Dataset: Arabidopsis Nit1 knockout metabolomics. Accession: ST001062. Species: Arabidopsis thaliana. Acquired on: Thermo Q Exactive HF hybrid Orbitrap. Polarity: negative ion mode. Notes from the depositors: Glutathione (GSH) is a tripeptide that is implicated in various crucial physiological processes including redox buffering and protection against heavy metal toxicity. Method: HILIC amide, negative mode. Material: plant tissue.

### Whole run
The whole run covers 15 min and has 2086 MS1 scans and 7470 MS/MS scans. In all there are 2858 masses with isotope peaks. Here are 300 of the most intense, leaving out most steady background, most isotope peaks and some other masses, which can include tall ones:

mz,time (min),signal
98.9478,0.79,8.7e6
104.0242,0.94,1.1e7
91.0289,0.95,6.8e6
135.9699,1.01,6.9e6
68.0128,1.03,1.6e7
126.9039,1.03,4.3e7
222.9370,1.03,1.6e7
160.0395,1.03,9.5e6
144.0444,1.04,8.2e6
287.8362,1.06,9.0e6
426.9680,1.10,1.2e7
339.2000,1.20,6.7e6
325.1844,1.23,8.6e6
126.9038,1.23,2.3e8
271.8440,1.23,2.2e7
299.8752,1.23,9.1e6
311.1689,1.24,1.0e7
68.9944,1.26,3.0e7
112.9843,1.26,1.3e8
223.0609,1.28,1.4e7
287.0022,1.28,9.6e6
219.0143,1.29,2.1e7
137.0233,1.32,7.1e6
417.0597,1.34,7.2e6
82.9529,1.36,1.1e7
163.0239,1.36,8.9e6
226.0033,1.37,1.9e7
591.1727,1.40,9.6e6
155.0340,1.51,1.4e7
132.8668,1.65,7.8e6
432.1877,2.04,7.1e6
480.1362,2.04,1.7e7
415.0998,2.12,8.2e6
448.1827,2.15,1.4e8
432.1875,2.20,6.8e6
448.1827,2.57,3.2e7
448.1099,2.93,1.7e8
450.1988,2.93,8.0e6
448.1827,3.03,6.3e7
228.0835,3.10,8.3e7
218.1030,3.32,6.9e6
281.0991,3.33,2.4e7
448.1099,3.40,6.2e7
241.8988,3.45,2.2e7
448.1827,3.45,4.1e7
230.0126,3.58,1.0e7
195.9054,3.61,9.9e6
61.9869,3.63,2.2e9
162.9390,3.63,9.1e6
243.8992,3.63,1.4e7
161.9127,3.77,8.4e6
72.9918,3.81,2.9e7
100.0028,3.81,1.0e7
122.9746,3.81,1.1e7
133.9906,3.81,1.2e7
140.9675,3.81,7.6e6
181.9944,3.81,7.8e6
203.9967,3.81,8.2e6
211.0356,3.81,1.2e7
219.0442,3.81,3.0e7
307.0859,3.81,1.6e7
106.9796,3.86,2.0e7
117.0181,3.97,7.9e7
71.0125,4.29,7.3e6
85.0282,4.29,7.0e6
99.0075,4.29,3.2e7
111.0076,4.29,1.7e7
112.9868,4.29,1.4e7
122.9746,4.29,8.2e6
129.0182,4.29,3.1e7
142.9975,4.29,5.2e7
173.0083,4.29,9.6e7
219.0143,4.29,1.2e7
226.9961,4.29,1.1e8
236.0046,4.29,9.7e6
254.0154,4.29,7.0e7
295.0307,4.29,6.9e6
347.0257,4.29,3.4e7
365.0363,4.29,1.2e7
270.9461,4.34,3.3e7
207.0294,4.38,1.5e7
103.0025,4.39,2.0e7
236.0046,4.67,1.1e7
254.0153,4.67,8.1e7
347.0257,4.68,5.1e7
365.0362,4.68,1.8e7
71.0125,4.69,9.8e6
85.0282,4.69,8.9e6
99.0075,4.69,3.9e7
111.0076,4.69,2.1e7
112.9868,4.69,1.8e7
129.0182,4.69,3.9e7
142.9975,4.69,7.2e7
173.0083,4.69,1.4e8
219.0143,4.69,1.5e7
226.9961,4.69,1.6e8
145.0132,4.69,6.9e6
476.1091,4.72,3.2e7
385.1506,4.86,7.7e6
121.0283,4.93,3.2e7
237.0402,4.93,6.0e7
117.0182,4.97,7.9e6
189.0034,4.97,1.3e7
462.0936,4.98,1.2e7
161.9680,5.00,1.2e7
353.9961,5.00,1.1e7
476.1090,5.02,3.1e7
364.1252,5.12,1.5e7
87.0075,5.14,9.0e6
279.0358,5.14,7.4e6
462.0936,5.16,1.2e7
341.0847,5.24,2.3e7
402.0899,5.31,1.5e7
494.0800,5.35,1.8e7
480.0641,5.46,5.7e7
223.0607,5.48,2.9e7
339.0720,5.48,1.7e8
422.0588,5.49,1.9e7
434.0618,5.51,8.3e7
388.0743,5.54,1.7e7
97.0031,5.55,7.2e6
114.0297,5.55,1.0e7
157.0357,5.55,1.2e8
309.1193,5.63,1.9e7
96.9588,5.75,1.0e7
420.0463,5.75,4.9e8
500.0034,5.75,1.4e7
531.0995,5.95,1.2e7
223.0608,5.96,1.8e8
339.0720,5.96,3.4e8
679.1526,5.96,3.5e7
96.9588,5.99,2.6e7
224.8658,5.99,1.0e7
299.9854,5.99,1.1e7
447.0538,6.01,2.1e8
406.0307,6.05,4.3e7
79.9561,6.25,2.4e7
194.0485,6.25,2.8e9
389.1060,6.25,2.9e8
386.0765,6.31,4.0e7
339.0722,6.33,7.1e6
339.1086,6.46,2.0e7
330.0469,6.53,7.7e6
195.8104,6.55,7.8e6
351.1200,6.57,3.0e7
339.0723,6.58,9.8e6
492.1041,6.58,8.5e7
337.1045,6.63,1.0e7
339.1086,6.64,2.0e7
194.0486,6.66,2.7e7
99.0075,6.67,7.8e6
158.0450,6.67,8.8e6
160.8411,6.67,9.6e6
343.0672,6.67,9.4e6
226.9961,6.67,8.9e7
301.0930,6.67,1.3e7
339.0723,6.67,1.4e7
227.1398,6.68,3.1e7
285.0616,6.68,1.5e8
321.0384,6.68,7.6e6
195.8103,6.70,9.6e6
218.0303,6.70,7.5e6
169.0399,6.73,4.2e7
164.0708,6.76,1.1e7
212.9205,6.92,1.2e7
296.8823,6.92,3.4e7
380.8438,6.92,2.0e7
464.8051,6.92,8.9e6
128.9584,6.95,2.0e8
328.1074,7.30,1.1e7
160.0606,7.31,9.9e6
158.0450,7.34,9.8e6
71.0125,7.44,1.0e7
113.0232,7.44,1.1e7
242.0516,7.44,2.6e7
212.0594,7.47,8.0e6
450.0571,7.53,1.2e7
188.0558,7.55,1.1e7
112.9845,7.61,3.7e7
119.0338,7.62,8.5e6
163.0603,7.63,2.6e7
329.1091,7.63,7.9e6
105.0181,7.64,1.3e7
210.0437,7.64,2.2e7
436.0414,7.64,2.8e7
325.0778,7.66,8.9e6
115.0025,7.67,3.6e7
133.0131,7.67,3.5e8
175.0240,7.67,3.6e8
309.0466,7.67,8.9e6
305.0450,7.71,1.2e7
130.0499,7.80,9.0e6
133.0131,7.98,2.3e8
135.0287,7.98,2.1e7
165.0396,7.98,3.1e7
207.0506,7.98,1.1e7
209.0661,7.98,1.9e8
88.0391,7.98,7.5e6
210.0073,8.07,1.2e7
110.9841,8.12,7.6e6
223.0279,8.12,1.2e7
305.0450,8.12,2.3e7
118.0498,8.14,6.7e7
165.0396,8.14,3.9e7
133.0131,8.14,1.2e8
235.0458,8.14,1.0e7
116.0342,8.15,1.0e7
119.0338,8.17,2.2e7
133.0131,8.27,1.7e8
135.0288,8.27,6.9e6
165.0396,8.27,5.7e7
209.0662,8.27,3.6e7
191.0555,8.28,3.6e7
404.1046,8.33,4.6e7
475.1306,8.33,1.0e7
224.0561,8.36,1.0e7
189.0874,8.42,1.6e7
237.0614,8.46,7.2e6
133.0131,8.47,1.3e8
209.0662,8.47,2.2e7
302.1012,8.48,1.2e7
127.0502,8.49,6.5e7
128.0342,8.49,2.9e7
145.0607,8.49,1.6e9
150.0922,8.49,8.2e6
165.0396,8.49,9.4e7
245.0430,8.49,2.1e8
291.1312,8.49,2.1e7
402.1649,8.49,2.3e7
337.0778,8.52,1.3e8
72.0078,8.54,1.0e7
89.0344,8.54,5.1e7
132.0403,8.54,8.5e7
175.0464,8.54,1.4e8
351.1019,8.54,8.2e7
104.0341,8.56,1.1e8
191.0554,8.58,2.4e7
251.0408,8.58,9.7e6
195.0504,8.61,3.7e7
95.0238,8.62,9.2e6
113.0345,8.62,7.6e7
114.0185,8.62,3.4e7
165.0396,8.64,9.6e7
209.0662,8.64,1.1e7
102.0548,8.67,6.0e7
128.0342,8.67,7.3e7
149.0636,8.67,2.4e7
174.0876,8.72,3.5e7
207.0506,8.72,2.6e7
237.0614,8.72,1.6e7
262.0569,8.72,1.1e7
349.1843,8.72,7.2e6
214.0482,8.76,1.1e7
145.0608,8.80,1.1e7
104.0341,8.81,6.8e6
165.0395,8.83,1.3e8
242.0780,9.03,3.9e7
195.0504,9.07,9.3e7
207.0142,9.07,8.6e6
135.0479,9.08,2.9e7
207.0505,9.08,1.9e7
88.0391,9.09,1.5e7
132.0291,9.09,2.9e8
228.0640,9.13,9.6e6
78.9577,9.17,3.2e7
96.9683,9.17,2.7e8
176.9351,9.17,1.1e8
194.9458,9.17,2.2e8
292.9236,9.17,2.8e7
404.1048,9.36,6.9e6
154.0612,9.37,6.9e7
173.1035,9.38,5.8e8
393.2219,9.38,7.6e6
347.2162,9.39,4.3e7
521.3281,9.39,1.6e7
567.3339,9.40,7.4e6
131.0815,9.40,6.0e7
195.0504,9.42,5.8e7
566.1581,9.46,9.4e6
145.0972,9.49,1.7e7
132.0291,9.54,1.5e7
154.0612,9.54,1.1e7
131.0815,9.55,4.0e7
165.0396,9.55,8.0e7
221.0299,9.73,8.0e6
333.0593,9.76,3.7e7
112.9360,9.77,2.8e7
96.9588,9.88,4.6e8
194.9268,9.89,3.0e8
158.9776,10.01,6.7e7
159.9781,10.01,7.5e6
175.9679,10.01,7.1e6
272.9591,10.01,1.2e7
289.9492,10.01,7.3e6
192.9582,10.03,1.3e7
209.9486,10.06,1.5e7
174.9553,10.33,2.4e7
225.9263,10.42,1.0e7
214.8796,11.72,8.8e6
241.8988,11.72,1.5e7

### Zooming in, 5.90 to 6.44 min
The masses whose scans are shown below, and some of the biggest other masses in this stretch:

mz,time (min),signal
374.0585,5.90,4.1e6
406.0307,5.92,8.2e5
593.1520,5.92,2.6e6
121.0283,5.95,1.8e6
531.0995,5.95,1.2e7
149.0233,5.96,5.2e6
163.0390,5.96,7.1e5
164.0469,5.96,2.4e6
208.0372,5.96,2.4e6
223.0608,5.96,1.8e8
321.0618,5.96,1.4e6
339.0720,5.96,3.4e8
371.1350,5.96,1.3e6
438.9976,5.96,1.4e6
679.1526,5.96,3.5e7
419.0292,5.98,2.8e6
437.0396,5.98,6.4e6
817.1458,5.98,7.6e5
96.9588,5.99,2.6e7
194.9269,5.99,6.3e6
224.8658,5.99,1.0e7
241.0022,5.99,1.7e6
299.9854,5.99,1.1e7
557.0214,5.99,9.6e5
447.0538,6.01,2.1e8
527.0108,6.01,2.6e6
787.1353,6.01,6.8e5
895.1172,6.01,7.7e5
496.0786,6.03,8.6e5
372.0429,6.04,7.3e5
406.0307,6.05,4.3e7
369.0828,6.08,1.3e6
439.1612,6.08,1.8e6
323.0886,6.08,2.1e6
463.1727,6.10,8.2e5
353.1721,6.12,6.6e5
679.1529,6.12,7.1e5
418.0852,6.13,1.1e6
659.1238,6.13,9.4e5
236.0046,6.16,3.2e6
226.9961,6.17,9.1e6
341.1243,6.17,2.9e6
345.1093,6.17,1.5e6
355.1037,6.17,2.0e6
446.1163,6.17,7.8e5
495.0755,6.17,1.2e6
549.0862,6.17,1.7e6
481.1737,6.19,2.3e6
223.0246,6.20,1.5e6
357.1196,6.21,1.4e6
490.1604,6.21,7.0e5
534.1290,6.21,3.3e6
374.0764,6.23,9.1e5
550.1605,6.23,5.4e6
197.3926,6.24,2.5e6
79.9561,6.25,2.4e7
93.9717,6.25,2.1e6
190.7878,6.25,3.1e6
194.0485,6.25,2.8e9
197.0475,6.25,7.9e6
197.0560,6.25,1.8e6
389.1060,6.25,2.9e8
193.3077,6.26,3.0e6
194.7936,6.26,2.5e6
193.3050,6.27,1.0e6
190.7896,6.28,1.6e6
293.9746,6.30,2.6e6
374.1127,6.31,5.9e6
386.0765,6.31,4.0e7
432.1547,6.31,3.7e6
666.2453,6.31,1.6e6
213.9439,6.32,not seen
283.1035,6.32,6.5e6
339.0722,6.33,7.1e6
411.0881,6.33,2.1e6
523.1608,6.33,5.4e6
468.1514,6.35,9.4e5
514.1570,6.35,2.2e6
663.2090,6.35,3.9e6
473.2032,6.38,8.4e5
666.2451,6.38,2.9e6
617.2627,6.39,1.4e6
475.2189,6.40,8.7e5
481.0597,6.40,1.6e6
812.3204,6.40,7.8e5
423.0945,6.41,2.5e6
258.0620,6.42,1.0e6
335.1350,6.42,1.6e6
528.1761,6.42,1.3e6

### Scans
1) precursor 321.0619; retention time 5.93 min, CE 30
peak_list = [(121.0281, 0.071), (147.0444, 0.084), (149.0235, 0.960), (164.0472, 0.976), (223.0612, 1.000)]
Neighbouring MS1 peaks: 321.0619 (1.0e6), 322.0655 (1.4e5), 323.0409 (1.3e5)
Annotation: Ion C15H13O8-, likely [M-H]- of C15H14O8; structure open. Likely class: Cinnamic acids and derivatives.
Peak formulas, by exact mass:
  121.0281 = C7H5O2-
  147.0444 = C9H7O2- loss of C6H6O6
  149.0235 = C8H5O3- loss of C7H8O5
  164.0472 = C9H8O3-•
Possible structures (probability):
  Sinapoyl malate, COc1cc(C=CC(=O)OC(CC(=O)O)C(=O)O)cc(OC)c1O as [M-H-H2O]-: 0.15
  COc1cc(C=CC(=O)O)cc(OC)c1OC(=O)C=CC(=O)O as [M-H]- (in silico): 0.15
  none of these: 0.70

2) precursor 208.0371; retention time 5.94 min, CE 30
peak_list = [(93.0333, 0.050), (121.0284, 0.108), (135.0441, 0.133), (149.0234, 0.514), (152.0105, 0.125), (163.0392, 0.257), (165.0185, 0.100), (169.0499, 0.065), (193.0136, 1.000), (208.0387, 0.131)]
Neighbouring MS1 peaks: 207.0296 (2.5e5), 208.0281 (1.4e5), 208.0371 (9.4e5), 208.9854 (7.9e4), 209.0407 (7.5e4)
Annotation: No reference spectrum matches. Tentative formulas, best first: C6H11NO5P-, score 0.25.

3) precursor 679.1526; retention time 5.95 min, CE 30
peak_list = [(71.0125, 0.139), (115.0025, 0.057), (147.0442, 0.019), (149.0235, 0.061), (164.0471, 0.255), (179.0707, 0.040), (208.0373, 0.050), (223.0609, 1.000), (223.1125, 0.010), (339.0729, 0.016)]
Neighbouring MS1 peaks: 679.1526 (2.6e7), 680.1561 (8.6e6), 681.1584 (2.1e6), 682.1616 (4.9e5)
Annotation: Composition C30H31O18-; not identified further.

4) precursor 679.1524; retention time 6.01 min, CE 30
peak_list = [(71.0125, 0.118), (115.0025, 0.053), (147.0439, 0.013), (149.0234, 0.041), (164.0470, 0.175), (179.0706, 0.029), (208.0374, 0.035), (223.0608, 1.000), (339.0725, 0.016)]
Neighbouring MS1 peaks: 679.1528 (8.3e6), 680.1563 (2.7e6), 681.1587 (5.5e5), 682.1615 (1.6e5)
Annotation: Composition C30H31O18-; not identified further.

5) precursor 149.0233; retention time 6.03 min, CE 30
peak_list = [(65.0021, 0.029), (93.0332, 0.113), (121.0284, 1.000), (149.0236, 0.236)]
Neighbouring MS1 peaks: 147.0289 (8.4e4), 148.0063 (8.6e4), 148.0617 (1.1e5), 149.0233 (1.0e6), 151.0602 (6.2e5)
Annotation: Ion formula probably C8H5O3-.
Peak formulas, by exact mass:
  93.0332 = C6H5O- loss of C2O2
  121.0284 = C7H5O2- loss of CO
  149.0236 = C8H5O3- (precursor)

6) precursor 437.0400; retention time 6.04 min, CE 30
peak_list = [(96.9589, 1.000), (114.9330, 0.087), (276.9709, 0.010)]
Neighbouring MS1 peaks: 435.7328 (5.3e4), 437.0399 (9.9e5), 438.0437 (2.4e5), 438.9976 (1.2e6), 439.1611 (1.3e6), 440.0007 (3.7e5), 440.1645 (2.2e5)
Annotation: Ion formula probably C15H17O13S-. Another ion of the same compound would help confirm this.
Peak formulas, by exact mass:
  96.9589 = HO4S-

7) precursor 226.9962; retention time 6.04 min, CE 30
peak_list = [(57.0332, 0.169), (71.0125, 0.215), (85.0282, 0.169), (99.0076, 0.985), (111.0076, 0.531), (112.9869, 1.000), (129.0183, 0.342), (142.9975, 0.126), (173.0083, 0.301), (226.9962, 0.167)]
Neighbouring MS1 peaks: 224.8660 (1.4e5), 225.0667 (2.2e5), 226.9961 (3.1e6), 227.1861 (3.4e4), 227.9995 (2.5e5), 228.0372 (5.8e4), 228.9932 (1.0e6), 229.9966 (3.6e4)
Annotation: Ion C6H8ClO7-, likely [M-H]- of C6H9ClO7; structure open.
Peak formulas, by exact mass:
  57.0332 = C3H5O- loss of C3H3ClO6
  71.0125 = C3H3O2- loss of C3H5ClO5
  85.0282 = C4H5O2- loss of C2H3ClO5
  99.0076 = C4H3O3- loss of C2H5ClO4
  111.0076 = C5H3O3-
  112.9869 = C4HO4-
  129.0183 = C5H5O4- loss of CH3ClO3
  142.9975 = C5H3O5-
  173.0083 = C6H5O6-
  226.9962 = C6H8ClO7- (precursor)
Possible structures (probability):
  O=C1OC(C(O)CO)C2(O)OC12O as [M+Cl]-: 0.08
  5-[(1S)-1,2-dihydroxyethyl]-4-hydroperoxyoxolane-2,3-dione, O=C1OC(C(O)CO)C(OO)C1=O as [M+Cl]-: 0.07
  5-[(1S)-1,2-dihydroxyethyl]-3,3-dihydroxyoxolane-2,4-dione, O=C1OC(C(O)CO)C(=O)C1(O)O as [M+Cl]-: 0.06
  O=C(O)C(O)C(O)C(Cl)C(O)C(=O)O as [M-H]- (in silico): 0.04
  none of these: 0.75

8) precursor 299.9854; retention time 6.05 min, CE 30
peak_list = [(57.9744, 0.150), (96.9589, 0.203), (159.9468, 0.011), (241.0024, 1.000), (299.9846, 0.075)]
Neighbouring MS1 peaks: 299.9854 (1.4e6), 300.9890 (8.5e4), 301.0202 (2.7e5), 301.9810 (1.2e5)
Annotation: Ion formula probably C7H10NO8S2-.

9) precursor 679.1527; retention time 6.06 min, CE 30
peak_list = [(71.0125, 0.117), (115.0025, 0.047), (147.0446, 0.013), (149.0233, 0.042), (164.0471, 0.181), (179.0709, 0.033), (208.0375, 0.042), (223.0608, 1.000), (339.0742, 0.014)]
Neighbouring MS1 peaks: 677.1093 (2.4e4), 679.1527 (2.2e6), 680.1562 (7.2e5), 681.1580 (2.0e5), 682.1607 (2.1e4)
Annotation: Composition C30H31O18-; not identified further.

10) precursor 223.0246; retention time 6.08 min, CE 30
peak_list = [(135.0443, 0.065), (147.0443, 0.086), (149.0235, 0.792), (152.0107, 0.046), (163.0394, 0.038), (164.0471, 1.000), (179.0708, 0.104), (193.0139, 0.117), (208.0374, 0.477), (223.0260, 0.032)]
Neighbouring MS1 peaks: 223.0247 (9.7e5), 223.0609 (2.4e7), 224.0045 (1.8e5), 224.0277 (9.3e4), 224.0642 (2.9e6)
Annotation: Ion C10H7O6-, likely [M-H]- of C10H8O6; structure open. Much of the strong signal is not assigned to this ion. The spectrum may be mixed.

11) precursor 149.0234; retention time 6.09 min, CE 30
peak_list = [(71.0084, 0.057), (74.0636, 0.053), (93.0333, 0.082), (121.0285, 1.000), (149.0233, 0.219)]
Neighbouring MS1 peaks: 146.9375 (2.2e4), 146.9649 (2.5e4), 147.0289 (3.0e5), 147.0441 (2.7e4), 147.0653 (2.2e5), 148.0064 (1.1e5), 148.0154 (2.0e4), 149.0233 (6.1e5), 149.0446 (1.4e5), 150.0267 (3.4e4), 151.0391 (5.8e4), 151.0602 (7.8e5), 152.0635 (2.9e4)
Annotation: Ion formula probably C8H5O3-.
Peak formulas, by exact mass:
  93.0333 = C6H5O- loss of C2O2
  121.0285 = C7H5O2- loss of CO
  149.0233 = C8H5O3- (precursor)

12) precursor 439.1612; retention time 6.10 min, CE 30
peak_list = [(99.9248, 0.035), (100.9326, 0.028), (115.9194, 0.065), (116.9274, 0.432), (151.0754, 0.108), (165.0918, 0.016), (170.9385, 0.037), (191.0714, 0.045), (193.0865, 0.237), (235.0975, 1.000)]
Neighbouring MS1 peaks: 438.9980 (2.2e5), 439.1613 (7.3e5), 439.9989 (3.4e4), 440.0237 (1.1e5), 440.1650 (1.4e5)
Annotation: Ion C21H27O10-, likely [M-H]- of C21H28O10; structure open.

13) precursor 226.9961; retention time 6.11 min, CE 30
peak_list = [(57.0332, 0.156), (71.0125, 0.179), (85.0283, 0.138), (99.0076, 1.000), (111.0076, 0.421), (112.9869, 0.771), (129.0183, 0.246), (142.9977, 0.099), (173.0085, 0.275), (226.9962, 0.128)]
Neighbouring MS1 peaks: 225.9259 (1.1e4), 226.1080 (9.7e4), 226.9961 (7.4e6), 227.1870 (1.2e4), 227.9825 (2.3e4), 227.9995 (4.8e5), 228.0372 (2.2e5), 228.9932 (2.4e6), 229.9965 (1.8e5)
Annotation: Ion C6H8ClO7-, likely [M-H]- of C6H9ClO7; structure open.
Peak formulas, by exact mass:
  57.0332 = C3H5O- loss of C3H3ClO6
  71.0125 = C3H3O2- loss of C3H5ClO5
  85.0283 = C4H5O2- loss of C2H3ClO5
  99.0076 = C4H3O3- loss of C2H5ClO4
  111.0076 = C5H3O3-
  112.9869 = C4HO4-
  129.0183 = C5H5O4- loss of CH3ClO3
  142.9977 = C5H3O5-
  173.0085 = C6H5O6-
  226.9962 = C6H8ClO7- (precursor)
Possible structures (probability):
  O=C1OC(C(O)CO)C2(O)OC12O as [M+Cl]-: 0.08
  5-[(1S)-1,2-dihydroxyethyl]-4-hydroperoxyoxolane-2,3-dione, O=C1OC(C(O)CO)C(OO)C1=O as [M+Cl]-: 0.07
  5-[(1S)-1,2-dihydroxyethyl]-3,3-dihydroxyoxolane-2,4-dione, O=C1OC(C(O)CO)C(=O)C1(O)O as [M+Cl]-: 0.06
  O=C(O)C(O)C(O)C(Cl)C(O)C(=O)O as [M-H]- (in silico): 0.04
  none of these: 0.75

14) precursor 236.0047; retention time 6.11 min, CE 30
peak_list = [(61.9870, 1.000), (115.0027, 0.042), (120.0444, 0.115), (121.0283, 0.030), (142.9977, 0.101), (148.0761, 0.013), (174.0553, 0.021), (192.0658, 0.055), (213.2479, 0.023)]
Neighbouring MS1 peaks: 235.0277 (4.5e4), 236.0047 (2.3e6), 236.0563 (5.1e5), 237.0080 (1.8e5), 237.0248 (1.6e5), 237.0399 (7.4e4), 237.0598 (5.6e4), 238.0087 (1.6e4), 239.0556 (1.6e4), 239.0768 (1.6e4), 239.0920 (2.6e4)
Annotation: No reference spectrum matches. Tentative formulas, best first: C6H6NO9-, score 0.62; C7H10NO4S2-, score 0.37. Under C6H6NO9-: fragment formulas: 142.9977 C5H3O5-, 115.0027 C4H3O4-.

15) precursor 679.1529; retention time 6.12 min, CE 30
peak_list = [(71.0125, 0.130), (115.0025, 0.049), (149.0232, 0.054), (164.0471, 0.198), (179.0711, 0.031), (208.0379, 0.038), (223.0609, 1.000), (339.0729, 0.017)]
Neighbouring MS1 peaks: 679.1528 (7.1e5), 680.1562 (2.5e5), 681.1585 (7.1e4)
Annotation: Composition C30H31O18-; not identified further.

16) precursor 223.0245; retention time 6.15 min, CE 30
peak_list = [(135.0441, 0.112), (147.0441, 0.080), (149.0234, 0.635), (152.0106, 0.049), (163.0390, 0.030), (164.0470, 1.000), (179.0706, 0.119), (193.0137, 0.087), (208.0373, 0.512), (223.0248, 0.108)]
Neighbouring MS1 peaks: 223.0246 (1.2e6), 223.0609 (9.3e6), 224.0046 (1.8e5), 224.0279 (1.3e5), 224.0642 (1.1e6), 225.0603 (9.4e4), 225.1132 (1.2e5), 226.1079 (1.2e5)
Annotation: Ion C10H7O6-, likely [M-H]- of C10H8O6; structure open. Much of the strong signal is not assigned to this ion. The spectrum may be mixed.

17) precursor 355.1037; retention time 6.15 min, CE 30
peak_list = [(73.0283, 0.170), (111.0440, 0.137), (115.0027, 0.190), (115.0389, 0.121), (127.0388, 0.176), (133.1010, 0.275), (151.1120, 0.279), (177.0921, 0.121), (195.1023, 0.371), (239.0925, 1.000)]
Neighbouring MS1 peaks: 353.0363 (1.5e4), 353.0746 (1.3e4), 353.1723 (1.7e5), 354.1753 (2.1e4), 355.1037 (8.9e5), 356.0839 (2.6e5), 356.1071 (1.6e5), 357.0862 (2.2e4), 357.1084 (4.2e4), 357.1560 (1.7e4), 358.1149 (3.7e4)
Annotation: Ion C16H19O9-, likely [M-H]- of C16H20O9; structure open.
Peak formulas, by exact mass:
  73.0283 = C3H5O2-
  111.0440 = C6H7O2-
  115.0027 = C4H3O4-
  115.0389 = C5H7O3-
  127.0388 = C6H7O3-
  133.1010 = C10H13-
  151.1120 = C10H15O-
  195.1023 = C11H15O3- loss of C5H4O6

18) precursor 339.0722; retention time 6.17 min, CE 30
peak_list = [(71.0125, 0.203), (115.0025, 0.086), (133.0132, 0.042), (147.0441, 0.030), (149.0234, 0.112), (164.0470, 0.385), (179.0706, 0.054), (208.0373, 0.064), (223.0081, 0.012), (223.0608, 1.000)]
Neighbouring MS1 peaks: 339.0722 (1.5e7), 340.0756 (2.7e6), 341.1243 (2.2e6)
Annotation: C15H16O9, seen as [M-H]-. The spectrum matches Sinapoyl malate, COc1cc(C=CC(=O)OC(CC(=O)O)C(=O)O)cc(OC)c1O (MSI level 2). No standard was run, so an isomer is possible.
Peak formulas, by exact mass:
  71.0125 = C3H3O2-
  115.0025 = C4H3O4- (piece *C(CC(=O)O)C(=O)O)
  133.0132 = C4H5O5- (piece *OC(CC(=O)O)C(=O)O)
  147.0441 = C9H7O2- loss of C6H8O7
  149.0234 = C8H5O3- loss of C7H10O6
  164.0470 = C9H8O3-•
  179.0706 = C10H11O3- (piece *C=Cc1cc(OC)c(O)c(OC)c1)

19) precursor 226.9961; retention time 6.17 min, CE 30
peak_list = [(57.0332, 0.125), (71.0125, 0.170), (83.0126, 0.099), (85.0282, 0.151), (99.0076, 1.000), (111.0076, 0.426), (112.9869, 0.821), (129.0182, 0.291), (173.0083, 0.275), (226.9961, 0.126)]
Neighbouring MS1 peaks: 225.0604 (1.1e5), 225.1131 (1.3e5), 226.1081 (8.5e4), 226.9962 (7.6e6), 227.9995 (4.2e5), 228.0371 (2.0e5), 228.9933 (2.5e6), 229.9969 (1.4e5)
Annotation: Ion C6H8ClO7-, likely [M-H]- of C6H9ClO7; structure open.
Peak formulas, by exact mass:
  57.0332 = C3H5O- loss of C3H3ClO6
  71.0125 = C3H3O2- loss of C3H5ClO5
  83.0126 = C4H3O2- loss of C2H5ClO5
  85.0282 = C4H5O2- loss of C2H3ClO5
  99.0076 = C4H3O3- loss of C2H5ClO4
  111.0076 = C5H3O3-
  112.9869 = C4HO4-
  129.0182 = C5H5O4- loss of CH3ClO3
  173.0083 = C6H5O6-
  226.9961 = C6H8ClO7- (precursor)
Possible structures (probability):
  O=C1OC(C(O)CO)C2(O)OC12O as [M+Cl]-: 0.08
  5-[(1S)-1,2-dihydroxyethyl]-4-hydroperoxyoxolane-2,3-dione, O=C1OC(C(O)CO)C(OO)C1=O as [M+Cl]-: 0.07
  5-[(1S)-1,2-dihydroxyethyl]-3,3-dihydroxyoxolane-2,4-dione, O=C1OC(C(O)CO)C(=O)C1(O)O as [M+Cl]-: 0.06
  O=C(O)C(O)C(O)C(Cl)C(O)C(=O)O as [M-H]- (in silico): 0.04
  none of these: 0.75

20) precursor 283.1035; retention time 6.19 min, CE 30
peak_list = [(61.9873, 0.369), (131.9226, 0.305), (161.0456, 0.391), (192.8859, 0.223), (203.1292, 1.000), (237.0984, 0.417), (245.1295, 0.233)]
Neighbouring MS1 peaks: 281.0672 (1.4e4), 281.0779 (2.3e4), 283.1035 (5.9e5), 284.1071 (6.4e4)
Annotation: Composition C10H19O9-; not identified further. A better scan would help confirm this.

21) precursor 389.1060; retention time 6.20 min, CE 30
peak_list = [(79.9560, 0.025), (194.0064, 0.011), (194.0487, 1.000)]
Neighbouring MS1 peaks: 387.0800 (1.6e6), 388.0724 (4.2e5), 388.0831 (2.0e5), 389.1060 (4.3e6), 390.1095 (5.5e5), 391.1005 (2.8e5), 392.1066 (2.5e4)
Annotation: Ion formula probably C12H25N2O8S2-.
Peak formulas, by exact mass:
  194.0487 = C6H12NO4S- loss of C6H13NO4S

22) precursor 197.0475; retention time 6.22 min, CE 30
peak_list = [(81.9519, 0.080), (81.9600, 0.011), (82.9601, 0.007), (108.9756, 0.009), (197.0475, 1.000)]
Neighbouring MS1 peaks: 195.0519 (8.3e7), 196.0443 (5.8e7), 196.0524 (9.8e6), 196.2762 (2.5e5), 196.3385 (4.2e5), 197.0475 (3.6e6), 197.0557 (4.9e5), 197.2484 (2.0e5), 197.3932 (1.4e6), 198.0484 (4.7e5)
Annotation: Reads as inorganic or metal-containing ion.

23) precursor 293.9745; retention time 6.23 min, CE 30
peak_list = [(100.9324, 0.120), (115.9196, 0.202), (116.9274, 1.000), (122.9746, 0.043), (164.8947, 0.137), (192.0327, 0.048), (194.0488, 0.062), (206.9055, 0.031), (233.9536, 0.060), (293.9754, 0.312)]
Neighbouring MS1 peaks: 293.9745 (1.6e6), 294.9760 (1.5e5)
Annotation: Reads as inorganic or metal-containing ion.

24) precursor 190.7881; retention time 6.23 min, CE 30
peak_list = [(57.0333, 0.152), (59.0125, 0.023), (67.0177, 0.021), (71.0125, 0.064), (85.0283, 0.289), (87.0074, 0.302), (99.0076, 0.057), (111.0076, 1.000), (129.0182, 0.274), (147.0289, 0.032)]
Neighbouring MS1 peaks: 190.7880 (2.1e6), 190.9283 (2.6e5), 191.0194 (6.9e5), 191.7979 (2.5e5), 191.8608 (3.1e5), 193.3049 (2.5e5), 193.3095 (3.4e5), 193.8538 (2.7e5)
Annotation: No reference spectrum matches. Formula: undetermined.

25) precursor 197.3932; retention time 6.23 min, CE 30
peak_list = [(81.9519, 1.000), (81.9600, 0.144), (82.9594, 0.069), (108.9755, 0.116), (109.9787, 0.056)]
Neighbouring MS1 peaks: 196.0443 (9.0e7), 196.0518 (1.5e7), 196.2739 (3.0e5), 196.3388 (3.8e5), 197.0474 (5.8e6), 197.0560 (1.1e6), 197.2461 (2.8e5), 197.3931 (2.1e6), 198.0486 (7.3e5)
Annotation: Reads as inorganic or metal-containing ion. The spectrum may be mixed.

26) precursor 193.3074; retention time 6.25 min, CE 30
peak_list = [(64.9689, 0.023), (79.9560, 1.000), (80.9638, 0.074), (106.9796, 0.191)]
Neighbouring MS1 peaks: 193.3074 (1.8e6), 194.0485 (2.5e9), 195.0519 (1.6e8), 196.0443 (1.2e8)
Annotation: Reads as inorganic or metal-containing ion.

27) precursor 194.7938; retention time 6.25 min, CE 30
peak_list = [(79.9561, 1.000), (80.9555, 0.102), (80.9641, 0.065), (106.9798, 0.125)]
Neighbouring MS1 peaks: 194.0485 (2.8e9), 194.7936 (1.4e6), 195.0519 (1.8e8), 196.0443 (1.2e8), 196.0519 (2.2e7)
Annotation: Reads as inorganic or metal-containing ion. The spectrum may be mixed.

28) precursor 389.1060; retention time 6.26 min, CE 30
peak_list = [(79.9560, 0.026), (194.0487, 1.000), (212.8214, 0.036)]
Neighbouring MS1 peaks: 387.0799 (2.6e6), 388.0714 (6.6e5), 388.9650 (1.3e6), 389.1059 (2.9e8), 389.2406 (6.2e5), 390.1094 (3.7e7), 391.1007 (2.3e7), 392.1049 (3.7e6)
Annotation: Ion formula probably C12H25N2O8S2-.
Peak formulas, by exact mass:
  194.0487 = C6H12NO4S- loss of C6H13NO4S

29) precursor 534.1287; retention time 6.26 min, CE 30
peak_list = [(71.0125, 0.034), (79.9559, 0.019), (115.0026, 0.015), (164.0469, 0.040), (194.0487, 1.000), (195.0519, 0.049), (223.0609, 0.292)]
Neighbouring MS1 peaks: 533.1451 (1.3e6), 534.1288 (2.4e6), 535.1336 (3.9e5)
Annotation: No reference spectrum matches. Tentative formulas, best first: C21H28NO13S-, score 0.36.

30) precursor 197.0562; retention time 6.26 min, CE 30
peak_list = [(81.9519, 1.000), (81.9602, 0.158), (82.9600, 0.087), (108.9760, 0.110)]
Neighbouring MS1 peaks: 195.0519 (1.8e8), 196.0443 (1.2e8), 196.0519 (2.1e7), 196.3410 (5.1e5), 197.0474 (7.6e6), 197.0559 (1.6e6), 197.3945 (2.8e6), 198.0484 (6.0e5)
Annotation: Reads as inorganic or metal-containing ion. The spectrum may be mixed.

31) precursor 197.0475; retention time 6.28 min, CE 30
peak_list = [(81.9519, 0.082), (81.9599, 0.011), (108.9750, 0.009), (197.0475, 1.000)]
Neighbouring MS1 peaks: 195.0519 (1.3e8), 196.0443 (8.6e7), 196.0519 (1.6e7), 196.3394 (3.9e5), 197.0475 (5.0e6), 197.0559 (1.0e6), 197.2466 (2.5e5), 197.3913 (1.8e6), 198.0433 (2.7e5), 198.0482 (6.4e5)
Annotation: Reads as inorganic or metal-containing ion.

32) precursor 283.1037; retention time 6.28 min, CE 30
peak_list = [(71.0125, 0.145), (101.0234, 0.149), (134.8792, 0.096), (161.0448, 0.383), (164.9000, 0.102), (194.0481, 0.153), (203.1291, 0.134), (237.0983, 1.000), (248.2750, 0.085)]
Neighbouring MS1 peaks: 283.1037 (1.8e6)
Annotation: Composition C10H19O9-; not identified further. A better scan would help confirm this.

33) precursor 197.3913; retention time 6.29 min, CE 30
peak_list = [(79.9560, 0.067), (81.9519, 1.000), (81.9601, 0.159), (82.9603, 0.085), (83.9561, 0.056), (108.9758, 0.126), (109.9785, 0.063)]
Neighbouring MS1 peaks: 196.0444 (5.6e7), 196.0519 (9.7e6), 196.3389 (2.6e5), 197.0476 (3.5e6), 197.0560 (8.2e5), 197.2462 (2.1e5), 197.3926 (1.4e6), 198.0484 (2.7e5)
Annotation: Reads as inorganic or metal-containing ion. The spectrum may be mixed.

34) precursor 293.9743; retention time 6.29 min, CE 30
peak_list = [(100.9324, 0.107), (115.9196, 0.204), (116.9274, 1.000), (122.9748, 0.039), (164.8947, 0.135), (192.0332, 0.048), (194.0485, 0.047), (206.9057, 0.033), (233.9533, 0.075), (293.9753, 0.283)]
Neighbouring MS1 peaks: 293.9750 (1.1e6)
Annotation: Reads as inorganic or metal-containing ion.

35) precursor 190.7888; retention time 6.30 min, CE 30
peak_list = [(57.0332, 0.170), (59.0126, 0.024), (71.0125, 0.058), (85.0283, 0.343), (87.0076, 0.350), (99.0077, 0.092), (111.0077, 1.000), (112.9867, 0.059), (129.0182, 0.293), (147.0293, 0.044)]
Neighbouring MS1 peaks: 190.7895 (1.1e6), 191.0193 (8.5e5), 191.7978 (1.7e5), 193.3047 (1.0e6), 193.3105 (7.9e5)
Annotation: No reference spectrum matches. Formula: undetermined.

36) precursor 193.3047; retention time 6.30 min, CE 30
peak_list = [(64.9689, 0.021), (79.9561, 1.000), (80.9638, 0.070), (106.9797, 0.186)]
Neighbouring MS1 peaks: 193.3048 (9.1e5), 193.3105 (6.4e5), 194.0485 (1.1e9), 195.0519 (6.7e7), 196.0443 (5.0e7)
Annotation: Reads as inorganic or metal-containing ion.

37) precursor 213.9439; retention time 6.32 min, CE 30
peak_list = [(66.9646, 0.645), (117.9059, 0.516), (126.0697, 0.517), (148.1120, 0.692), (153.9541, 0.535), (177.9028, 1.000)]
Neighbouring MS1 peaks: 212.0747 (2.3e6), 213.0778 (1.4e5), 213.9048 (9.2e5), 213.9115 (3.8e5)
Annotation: Reads as inorganic or metal-containing ion.

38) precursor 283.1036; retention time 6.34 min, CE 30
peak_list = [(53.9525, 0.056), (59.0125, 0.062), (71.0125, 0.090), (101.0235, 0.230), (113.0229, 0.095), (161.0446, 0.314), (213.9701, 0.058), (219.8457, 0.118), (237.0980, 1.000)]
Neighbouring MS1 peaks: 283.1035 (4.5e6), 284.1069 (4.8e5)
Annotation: Composition C10H19O9-; not identified further.

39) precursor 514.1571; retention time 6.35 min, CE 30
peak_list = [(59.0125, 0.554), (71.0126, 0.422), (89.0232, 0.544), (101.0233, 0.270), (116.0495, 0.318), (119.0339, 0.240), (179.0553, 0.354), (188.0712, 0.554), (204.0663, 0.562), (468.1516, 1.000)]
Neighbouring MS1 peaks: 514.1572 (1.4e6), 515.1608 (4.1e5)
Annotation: Composition C22H28NO13-; not identified further.
Peak formulas, by exact mass:
  59.0125 = C2H3O2-
  71.0126 = C3H3O2-
  89.0232 = C3H5O3-
  101.0233 = C4H5O3-
  116.0495 = C8H6N-
  119.0339 = C4H7O4-
  179.0553 = C6H11O6-
  188.0712 = C11H10NO2-
  204.0663 = C11H10NO3-

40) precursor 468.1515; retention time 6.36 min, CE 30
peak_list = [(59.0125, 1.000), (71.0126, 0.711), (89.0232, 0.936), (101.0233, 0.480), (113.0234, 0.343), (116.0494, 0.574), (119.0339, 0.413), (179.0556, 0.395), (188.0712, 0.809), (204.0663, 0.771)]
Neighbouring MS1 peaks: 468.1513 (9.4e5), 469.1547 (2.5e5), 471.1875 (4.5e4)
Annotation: Ion C21H26NO11-, likely [M-H]- of C21H27NO11; structure open.
Peak formulas, by exact mass:
  59.0125 = C2H3O2-
  71.0126 = C3H3O2-
  89.0232 = C3H5O3-
  101.0233 = C4H5O3-
  113.0234 = C5H5O3-
  116.0494 = C8H6N-
  119.0339 = C4H7O4-
  179.0556 = C6H11O6-
  188.0712 = C11H10NO2-

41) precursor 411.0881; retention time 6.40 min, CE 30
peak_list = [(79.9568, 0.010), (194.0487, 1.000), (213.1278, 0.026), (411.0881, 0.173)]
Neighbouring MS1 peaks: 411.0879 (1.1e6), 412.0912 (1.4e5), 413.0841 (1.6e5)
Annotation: Ion formula probably C12H24N2NaO8S2-. Another ion of the same compound would help confirm this.
Peak formulas, by exact mass:
  194.0487 = C6H12NO4S-
  411.0881 = C12H24N2NaO8S2- (precursor)

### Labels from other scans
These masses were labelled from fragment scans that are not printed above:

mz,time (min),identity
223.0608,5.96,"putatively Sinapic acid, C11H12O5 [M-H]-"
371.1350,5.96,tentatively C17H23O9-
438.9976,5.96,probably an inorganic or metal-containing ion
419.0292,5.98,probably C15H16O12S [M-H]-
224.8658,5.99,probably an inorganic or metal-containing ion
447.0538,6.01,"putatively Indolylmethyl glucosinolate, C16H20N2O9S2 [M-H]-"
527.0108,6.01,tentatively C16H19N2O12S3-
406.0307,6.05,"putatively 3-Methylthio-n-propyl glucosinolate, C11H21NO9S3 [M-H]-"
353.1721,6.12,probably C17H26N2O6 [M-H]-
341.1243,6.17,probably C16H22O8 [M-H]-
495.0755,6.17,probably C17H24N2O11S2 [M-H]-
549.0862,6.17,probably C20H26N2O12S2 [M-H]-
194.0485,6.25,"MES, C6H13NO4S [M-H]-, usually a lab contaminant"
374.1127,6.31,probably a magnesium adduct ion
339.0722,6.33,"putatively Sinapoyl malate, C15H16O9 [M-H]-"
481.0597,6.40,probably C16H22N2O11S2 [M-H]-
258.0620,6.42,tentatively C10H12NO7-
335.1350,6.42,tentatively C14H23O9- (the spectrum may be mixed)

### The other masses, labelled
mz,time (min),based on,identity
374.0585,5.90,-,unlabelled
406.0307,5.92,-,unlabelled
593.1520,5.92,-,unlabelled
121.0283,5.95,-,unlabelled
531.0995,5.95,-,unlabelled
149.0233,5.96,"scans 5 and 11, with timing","C8H5O3-, probably an in-source fragment of the molecule that gives 339.0720 (putatively Sinapoyl malate)"
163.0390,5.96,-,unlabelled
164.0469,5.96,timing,probably an in-source fragment of the molecule that gives 339.0720 (putatively Sinapoyl malate)
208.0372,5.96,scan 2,unlabelled
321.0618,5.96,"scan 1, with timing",probably [M-H-H2O]- of the molecule that gives 339.0720 (putatively Sinapoyl malate)
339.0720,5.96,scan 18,"putatively Sinapoyl malate, C15H16O9 [M-H]-"
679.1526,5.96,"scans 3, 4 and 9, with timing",probably [2M-H]- of the molecule that gives 339.0720 (putatively Sinapoyl malate)
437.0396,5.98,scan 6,tentatively C15H17O13S-
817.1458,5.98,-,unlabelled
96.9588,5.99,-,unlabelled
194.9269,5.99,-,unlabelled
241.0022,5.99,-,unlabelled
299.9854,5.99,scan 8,tentatively C7H10NO8S2-
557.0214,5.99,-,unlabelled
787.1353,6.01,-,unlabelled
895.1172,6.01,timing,probably [2M-H]- of the molecule that gives 447.0538 (putatively Indolylmethyl glucosinolate)
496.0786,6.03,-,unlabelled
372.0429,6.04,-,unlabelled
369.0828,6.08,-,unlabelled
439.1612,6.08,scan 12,probably C21H28O10 [M-H]-
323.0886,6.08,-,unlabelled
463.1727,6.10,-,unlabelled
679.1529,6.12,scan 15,probably C30H31O18-
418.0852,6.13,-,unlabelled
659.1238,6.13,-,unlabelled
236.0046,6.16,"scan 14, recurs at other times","unlabelled (perhaps background, or a peak's tail)"
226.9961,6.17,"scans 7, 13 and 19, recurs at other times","probably C6H9ClO7 [M-H]- (perhaps background, or a peak's tail)"
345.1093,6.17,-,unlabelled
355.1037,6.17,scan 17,probably C16H20O9 [M-H]-
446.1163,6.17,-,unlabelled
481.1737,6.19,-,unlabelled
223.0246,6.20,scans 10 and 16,probably C10H8O6 [M-H]- (the spectrum may be mixed)
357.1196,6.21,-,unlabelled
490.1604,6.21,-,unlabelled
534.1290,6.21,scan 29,unlabelled
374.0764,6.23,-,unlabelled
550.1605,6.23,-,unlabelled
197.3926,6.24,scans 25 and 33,probably an inorganic or metal-containing ion
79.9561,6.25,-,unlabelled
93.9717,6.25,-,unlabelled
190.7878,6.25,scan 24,unlabelled
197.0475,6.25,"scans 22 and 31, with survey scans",probably an isotope peak of 194.0485
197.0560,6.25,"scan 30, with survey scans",probably an isotope peak of 194.0485
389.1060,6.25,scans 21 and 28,tentatively C12H25N2O8S2-
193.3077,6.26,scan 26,probably an inorganic or metal-containing ion
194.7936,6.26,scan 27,probably an inorganic or metal-containing ion
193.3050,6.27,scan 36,probably an inorganic or metal-containing ion
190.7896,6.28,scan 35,unlabelled
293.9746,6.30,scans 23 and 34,probably an inorganic or metal-containing ion
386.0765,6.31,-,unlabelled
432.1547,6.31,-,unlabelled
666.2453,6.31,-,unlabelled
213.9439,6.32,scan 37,"probably an inorganic or metal-containing ion (not in the survey scan, so doubtful)"
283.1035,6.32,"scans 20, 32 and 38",probably C10H19O9-
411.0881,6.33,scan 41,tentatively C12H24N2NaO8S2-
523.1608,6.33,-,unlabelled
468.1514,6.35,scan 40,probably C21H27NO11 [M-H]-
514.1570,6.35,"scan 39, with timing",probably [M+HCOO]- of the molecule that gives 468.1514 (C21H27NO11)
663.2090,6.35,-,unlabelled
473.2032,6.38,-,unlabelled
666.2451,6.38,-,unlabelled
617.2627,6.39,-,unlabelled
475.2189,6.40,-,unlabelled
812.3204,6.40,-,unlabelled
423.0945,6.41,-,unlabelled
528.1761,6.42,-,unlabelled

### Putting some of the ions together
- At 5.96 min, 5 masses probably come from one molecule, putatively Sinapoyl malate (C15H16O9): 339.0720 [M-H]-, 321.0618 [M-H-H2O]-, 679.1526 [2M-H]-, 149.0233 fragment and 164.0469 fragment.
- At 6.01 min, 2 masses probably come from one molecule, putatively Indolylmethyl glucosinolate (C16H20N2O9S2): 447.0538 [M-H]- and 895.1172 [2M-H]-.
- At 6.35 min, 2 masses probably come from one molecule, C21H27NO11: 468.1514 [M-H]- and 514.1570 [M+HCOO]-.